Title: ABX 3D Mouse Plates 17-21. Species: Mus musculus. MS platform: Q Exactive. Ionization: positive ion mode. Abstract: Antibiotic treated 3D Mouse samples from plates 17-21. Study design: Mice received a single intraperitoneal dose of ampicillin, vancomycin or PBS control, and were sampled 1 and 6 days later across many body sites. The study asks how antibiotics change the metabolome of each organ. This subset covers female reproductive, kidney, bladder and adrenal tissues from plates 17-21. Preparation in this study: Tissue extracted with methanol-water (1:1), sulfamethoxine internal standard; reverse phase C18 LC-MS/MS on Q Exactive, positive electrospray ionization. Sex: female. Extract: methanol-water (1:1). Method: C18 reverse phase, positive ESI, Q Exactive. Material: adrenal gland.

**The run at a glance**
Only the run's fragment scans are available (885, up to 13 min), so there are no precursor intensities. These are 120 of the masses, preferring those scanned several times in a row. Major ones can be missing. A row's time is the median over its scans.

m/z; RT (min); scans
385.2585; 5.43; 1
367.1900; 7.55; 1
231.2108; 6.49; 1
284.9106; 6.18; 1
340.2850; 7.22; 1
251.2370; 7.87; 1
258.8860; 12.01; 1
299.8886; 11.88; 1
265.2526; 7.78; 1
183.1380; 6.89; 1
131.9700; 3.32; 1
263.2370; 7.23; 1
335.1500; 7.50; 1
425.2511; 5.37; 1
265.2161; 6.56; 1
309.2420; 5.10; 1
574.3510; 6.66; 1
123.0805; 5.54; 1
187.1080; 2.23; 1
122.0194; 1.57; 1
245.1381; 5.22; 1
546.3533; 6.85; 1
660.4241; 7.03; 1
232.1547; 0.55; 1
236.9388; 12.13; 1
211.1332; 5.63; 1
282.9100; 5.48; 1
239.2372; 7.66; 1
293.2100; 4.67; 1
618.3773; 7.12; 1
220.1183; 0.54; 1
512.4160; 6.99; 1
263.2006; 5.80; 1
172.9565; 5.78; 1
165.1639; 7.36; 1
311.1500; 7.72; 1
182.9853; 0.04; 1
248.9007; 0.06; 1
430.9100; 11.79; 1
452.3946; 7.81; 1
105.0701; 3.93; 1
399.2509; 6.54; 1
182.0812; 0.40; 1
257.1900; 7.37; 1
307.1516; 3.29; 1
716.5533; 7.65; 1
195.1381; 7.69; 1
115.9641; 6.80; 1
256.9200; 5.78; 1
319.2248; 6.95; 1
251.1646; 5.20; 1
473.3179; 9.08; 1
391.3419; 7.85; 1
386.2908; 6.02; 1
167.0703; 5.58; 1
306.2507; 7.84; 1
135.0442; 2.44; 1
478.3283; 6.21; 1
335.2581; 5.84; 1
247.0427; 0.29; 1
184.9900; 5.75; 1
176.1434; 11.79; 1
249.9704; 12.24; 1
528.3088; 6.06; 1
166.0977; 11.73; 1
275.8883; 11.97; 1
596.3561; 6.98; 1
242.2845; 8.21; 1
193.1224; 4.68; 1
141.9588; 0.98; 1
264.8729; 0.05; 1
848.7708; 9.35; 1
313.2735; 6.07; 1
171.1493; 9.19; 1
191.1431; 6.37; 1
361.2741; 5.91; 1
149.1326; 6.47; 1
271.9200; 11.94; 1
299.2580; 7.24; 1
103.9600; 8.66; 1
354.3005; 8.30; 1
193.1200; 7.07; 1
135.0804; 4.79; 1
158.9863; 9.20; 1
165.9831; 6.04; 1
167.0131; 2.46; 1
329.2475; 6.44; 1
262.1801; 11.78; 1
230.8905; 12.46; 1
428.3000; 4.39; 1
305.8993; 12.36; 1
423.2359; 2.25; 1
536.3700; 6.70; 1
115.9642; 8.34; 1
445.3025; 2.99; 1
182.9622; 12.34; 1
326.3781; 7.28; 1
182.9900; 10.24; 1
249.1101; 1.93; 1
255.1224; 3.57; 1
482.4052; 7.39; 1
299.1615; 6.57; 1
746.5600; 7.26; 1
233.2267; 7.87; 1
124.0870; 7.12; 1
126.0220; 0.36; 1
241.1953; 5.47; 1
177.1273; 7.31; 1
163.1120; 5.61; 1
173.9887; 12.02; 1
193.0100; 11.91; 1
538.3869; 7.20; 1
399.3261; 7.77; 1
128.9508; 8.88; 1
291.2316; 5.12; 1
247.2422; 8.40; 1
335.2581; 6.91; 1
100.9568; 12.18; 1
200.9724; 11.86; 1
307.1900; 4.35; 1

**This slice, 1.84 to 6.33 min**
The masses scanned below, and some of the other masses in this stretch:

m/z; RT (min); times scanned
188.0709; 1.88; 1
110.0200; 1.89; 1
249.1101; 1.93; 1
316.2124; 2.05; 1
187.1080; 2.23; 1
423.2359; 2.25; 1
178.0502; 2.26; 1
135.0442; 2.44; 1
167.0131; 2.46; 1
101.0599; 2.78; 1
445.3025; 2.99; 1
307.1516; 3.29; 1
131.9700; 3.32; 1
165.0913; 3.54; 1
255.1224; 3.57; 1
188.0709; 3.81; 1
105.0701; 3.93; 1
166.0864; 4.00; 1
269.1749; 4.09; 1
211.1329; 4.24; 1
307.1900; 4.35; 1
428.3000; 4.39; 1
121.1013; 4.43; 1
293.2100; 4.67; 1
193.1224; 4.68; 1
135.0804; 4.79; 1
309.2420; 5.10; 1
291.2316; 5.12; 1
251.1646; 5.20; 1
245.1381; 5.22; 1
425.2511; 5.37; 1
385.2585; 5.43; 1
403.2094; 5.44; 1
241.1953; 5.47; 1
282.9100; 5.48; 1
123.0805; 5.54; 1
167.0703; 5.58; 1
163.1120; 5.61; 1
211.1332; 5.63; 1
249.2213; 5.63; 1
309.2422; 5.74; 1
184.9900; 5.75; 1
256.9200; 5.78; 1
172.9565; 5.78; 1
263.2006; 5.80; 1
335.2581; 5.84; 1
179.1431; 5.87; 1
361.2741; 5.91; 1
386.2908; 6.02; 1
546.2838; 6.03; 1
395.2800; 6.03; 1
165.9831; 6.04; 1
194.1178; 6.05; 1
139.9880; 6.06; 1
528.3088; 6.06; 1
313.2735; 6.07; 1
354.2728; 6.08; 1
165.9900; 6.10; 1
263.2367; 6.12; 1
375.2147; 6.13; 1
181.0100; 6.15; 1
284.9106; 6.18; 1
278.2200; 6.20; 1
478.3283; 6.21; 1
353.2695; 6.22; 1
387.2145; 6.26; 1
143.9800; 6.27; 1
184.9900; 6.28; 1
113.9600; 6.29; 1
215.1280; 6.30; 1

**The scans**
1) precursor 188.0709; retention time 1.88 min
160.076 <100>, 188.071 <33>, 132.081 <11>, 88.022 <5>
Ion formula C11H10NO2+; adduct and structure open. (p = 1.00).
Assigned peaks:
  m/z 132.081 C9H10N+ loss of C2O2
  m/z 160.076 C10H10NO+ loss of CO
  m/z 188.071 precursor

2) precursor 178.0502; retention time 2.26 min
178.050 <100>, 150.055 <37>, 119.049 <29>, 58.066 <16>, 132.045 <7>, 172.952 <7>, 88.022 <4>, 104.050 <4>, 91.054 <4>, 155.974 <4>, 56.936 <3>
Ion formula C9H8NO3+; adduct and structure open. (p = 0.97).
Assigned peaks:
  m/z 91.054 C7H7+ loss of C2HNO3
  m/z 104.050 C7H6N+ loss of C2H2O3
  m/z 119.049 C8H7O+ loss of CHNO2
  m/z 132.045 C8H6NO+ loss of CH2O2
  m/z 150.055 C8H8NO2+ loss of CO
  m/z 178.050 precursor

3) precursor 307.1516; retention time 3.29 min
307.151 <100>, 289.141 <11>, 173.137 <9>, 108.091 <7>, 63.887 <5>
Ion formula C15H24NaO5+; adduct and structure open. (p = 0.91).
Assigned peaks:
  m/z 289.141 C15H22NaO4+ loss of H2O
  m/z 307.151 precursor

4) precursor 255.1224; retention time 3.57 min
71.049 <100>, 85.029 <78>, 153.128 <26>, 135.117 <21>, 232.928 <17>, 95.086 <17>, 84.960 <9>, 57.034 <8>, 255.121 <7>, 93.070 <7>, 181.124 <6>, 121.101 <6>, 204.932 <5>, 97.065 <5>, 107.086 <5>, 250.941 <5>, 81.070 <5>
Formula candidates: C13H19O5+ 0.73. If right, neutral C13H18O5, [M+H]+. Assuming C13H19O5+: peaks explained: 153.128 C10H17O+, 135.117 C10H15+, 121.101 C9H13+, 107.086 C8H11+, 97.065 C6H9O+, 95.086 C7H11+, 93.070 C7H9+, 85.029 C4H5O2+, 81.070 C6H9+, 71.049 C4H7O+, 57.034 C3H5O+.

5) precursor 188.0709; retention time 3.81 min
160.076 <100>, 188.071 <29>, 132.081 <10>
Ion formula C11H10NO2+; adduct and structure open. (p = 1.00).
Assigned peaks:
  m/z 132.081 C9H10N+ loss of C2O2
  m/z 160.076 C10H10NO+ loss of CO
  m/z 188.071 precursor

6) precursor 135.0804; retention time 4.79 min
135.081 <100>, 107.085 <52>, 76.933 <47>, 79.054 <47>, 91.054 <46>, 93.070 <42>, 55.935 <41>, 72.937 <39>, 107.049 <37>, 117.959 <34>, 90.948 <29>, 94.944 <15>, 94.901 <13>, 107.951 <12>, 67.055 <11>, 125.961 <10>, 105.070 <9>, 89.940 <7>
Ion formula C9H11O+; adduct and structure open.

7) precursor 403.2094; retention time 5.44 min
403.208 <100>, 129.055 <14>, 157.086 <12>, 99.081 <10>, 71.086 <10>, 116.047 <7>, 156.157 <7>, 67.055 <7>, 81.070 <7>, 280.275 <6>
Best ion formula, uncertain: C21H32NaO6+. This ion alone may not settle the call. (p = 0.56).
Assigned peaks:
  m/z 67.055 C5H7+
  m/z 71.086 C5H11+
  m/z 81.070 C6H9+
  m/z 99.081 C6H11O+
  m/z 129.055 C6H9O3+
  m/z 157.086 C8H13O3+
  m/z 403.208 precursor

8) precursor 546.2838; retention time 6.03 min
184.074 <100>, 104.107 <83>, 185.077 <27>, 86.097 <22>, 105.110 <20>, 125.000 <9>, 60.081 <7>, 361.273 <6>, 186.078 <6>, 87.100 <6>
Likely formula C26H44NO9P ([M+H]+, ion C26H45NO9P+). This scan alone may not settle the call. (p = 0.88).
Assigned peaks:
  m/z 60.081 C3H10N+
  m/z 86.097 C5H12N+
  m/z 104.107 C5H14NO+
  m/z 125.000 C2H6O4P+
  m/z 184.074 C5H15NO4P+
  m/z 361.273 C23H37O3+ loss of C3H8NO6P

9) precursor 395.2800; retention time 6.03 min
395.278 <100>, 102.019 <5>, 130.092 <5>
Best ion formula, uncertain: C23H39O5+. This ion alone may not settle the call.

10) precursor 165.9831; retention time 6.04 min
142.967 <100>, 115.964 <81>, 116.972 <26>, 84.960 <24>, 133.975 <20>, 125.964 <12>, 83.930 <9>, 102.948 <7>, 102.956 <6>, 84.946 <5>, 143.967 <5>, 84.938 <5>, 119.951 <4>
Likely inorganic or metal-containing ion. (p = 0.80)

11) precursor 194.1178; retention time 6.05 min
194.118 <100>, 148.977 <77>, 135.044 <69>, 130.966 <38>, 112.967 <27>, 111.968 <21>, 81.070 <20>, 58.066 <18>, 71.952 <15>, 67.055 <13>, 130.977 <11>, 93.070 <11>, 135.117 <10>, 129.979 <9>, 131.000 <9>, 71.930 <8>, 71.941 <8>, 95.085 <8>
Best ion formula, uncertain: C11H16NO2+.

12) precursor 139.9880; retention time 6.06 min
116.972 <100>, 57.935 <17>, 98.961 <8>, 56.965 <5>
Likely inorganic or metal-containing ion. This scan alone may not settle the call. (p = 0.78)

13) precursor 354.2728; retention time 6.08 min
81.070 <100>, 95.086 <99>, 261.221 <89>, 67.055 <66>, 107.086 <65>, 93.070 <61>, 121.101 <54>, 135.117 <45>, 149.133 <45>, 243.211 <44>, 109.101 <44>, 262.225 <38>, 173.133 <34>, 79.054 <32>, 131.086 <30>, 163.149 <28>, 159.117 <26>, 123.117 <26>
Best ion formula, uncertain: C21H37O4+. The selected precursor is its M+1 isotope peak. (p = 0.59)

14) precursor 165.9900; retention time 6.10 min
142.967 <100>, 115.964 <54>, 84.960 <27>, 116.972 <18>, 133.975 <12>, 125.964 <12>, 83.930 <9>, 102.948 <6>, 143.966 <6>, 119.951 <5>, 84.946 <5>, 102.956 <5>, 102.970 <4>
Likely inorganic or metal-containing ion. (p = 0.80)

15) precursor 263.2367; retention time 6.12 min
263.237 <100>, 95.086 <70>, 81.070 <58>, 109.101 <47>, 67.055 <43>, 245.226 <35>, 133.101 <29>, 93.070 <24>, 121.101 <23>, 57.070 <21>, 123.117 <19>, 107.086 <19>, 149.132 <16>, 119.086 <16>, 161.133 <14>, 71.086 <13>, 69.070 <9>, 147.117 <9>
Ion formula C18H31O+; adduct and structure open. (p = 1.00).
Assigned peaks:
  m/z 57.070 C4H9+
  m/z 67.055 C5H7+ loss of C13H24O
  m/z 69.070 C5H9+ loss of C13H22O
  m/z 71.086 C5H11+ loss of C13H20O
  m/z 81.070 C6H9+ loss of C12H22O
  m/z 93.070 C7H9+ loss of C11H22O
  m/z 95.086 C7H11+ loss of C11H20O
  m/z 107.086 C8H11+ loss of C10H20O
  m/z 109.101 C8H13+ loss of C10H18O
  m/z 119.086 C9H11+ loss of C9H20O
  m/z 121.101 C9H13+ loss of C9H18O
  m/z 123.117 C9H15+ loss of C9H16O
  m/z 133.101 C10H13+ loss of C8H18O
  m/z 147.117 C11H15+ loss of C7H16O
  m/z 149.132 C11H17+ loss of C7H14O
  m/z 161.133 C12H17+ loss of C6H14O
  m/z 245.226 C18H29+ loss of H2O
  m/z 263.237 precursor

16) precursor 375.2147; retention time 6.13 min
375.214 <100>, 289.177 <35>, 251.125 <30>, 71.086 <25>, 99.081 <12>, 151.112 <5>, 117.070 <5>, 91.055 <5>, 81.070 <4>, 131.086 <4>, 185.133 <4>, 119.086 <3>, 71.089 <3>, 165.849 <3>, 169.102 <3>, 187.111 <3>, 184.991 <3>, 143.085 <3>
Best ion formula, uncertain: C20H32NaO5+. This ion alone may not settle the call. (p = 0.73).
Assigned peaks:
  m/z 71.086 C5H11+
  m/z 81.070 C6H9+
  m/z 91.055 C7H7+
  m/z 99.081 C6H11O+
  m/z 117.070 C9H9+
  m/z 119.086 C9H11+
  m/z 131.086 C10H11+
  m/z 143.085 C11H11+
  m/z 151.112 C10H15O+
  m/z 169.102 C13H13+
  m/z 185.133 C14H17+
  m/z 187.111 C13H15O+
  m/z 251.125 C12H20NaO4+ loss of C8H12O
  m/z 289.177 C16H26NaO3+ loss of C4H6O2
  m/z 375.214 precursor

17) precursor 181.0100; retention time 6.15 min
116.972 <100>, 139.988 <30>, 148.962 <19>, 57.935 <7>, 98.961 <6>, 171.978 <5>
Likely inorganic or metal-containing ion. (p = 0.80)

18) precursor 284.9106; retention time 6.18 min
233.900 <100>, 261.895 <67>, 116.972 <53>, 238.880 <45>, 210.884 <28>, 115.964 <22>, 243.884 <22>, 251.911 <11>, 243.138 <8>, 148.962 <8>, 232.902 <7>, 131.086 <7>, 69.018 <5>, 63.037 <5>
Likely inorganic or metal-containing ion. (p = 0.80)

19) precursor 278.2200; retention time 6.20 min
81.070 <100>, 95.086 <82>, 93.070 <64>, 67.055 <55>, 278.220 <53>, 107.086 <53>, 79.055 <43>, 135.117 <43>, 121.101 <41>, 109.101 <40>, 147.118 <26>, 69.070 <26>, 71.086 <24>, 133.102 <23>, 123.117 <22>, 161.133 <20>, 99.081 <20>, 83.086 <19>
Best ion formula, uncertain: C18H29O2+. The selected precursor is its M+1 isotope peak. (p = 0.68)

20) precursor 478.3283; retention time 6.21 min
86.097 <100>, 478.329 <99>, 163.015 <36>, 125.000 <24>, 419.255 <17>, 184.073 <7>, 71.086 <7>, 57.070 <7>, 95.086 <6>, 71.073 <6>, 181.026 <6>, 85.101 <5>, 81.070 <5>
Likely the lipid LPC 16:0 (C24H50NO7P, [M+H-H2O]+). (p = 0.70).
Assigned peaks:
  m/z 57.070 C4H9+
  m/z 71.086 C5H11+
  m/z 81.070 C6H9+
  m/z 85.101 C6H13+
  m/z 86.097 C5H12N+
  m/z 95.086 C7H11+
  m/z 125.000 C2H6O4P+
  m/z 163.015 C5H8O4P+
  m/z 181.026 C5H10O5P+
  m/z 184.073 C5H15NO4P+
  m/z 419.255 C21H40O6P+ loss of C3H9N
  m/z 478.329 precursor

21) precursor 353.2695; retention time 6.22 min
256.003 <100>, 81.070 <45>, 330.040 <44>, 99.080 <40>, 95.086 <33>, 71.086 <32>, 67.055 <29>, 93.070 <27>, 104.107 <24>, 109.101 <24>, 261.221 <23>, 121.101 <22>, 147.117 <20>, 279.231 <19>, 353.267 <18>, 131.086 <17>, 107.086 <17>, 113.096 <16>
Fragments with one fitting formula: 147.117 C11H15+, 131.086 C10H11+, 121.101 C9H13+, 113.096 C7H13O+, 109.101 C8H13+, 107.086 C8H11+, 104.107 C5H14NO+, 99.080 C6H11O+, 95.086 C7H11+, 93.070 C7H9+, 81.070 C6H9+, 71.086 C5H11+, 67.055 C5H7+. Commonly read as 104.107 (choline), though other structures fit.

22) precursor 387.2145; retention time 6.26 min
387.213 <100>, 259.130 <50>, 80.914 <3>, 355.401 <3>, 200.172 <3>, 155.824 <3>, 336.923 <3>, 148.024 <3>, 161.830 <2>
Best ion formula, uncertain: C21H32NaO5+. (p = 0.85).
Assigned peaks:
  m/z 259.130 C14H20NaO3+ loss of C7H12O2
  m/z 387.213 precursor

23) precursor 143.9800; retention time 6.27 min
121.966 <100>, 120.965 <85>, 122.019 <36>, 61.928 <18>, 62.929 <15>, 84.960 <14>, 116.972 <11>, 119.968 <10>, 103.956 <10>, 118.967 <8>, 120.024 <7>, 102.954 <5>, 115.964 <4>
Likely inorganic or metal-containing ion. (p = 0.80)

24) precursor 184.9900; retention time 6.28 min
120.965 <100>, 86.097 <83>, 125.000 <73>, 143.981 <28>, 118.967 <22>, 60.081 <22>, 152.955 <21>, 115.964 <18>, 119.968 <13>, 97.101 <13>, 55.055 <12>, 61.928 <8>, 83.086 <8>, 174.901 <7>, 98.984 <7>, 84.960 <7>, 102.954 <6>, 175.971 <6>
Likely inorganic or metal-containing ion. (p = 0.80)

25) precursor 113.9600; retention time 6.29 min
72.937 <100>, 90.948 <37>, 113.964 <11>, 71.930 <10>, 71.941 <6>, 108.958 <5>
Likely inorganic or metal-containing ion. (p = 0.80)

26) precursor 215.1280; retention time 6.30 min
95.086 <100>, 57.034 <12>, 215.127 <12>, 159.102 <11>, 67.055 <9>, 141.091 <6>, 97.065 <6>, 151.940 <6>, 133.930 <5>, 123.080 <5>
Best ion formula, uncertain: C11H19O4+. (p = 0.53).
Assigned peaks:
  m/z 57.034 C3H5O+ loss of C8H14O3
  m/z 67.055 C5H7+ loss of C6H12O4
  m/z 95.086 C7H11+ loss of C4H8O4
  m/z 97.065 C6H9O+ loss of C5H10O3
  m/z 123.080 C8H11O+ loss of C3H8O3
  m/z 141.091 C8H13O2+ loss of C3H6O2
  m/z 159.102 C8H15O3+ loss of C3H4O
  m/z 215.127 precursor

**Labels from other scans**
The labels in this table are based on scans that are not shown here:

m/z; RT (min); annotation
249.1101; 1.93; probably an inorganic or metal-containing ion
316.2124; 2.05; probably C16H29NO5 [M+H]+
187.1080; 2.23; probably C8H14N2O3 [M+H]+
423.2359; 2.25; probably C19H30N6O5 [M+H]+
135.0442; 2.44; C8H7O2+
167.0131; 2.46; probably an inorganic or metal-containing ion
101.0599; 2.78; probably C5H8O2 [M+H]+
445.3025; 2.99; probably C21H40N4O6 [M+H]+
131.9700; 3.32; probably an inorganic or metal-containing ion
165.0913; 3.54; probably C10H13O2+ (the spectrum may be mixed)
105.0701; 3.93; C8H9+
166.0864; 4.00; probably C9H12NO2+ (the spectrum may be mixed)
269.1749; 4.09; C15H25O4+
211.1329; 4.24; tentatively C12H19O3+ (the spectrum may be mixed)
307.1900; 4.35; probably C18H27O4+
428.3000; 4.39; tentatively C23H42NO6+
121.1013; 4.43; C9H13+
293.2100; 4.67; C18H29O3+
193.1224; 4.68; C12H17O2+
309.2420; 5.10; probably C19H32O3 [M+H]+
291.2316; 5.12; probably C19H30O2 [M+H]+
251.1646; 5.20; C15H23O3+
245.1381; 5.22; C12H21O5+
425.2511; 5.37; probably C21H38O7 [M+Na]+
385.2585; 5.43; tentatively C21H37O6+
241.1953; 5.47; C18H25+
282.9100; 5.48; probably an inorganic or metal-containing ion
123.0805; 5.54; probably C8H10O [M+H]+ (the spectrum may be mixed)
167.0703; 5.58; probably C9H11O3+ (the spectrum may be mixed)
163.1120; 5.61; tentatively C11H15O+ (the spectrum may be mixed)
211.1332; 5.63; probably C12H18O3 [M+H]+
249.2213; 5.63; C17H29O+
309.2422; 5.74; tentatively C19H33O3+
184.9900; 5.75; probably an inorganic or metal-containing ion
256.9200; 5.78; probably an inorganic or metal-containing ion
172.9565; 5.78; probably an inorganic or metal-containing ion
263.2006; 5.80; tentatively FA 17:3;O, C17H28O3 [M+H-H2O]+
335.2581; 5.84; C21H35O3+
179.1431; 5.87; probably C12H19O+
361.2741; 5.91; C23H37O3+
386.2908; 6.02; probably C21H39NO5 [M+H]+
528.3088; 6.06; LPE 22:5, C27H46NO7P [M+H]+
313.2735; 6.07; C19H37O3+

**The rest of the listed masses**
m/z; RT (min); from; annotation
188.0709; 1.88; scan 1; C11H10NO2+
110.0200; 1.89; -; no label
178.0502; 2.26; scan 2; C9H8NO3+
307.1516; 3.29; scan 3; C15H24NaO5+
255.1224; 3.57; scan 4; no label
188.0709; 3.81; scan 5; C11H10NO2+
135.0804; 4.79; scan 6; probably C9H11O+
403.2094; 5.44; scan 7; tentatively C21H32NaO6+
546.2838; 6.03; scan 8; probably C26H44NO9P [M+H]+
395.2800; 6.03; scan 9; tentatively C23H39O5+
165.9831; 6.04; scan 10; probably an inorganic or metal-containing ion
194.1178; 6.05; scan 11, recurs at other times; tentatively C11H16NO2+ (perhaps background, or a peak's tail)
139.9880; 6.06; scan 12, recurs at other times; probably an inorganic or metal-containing ion (perhaps background, or a peak's tail)
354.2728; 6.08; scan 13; perhaps an isotope peak of C21H37O4+
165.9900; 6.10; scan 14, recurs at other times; probably an inorganic or metal-containing ion (perhaps background, or a peak's tail)
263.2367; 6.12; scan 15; C18H31O+
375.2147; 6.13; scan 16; tentatively C20H32NaO5+
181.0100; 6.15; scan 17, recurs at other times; probably an inorganic or metal-containing ion (perhaps background, or a peak's tail)
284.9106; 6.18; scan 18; probably an inorganic or metal-containing ion
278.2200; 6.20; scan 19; perhaps an isotope peak of C18H29O2+
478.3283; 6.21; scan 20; likely LPC 16:0, C24H50NO7P [M+H-H2O]+
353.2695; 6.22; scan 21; no label
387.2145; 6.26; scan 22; tentatively C21H32NaO5+
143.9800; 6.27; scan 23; probably an inorganic or metal-containing ion
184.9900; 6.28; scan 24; probably an inorganic or metal-containing ion
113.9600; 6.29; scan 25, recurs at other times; probably an inorganic or metal-containing ion (perhaps background, or a peak's tail)
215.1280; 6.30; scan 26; tentatively C11H19O4+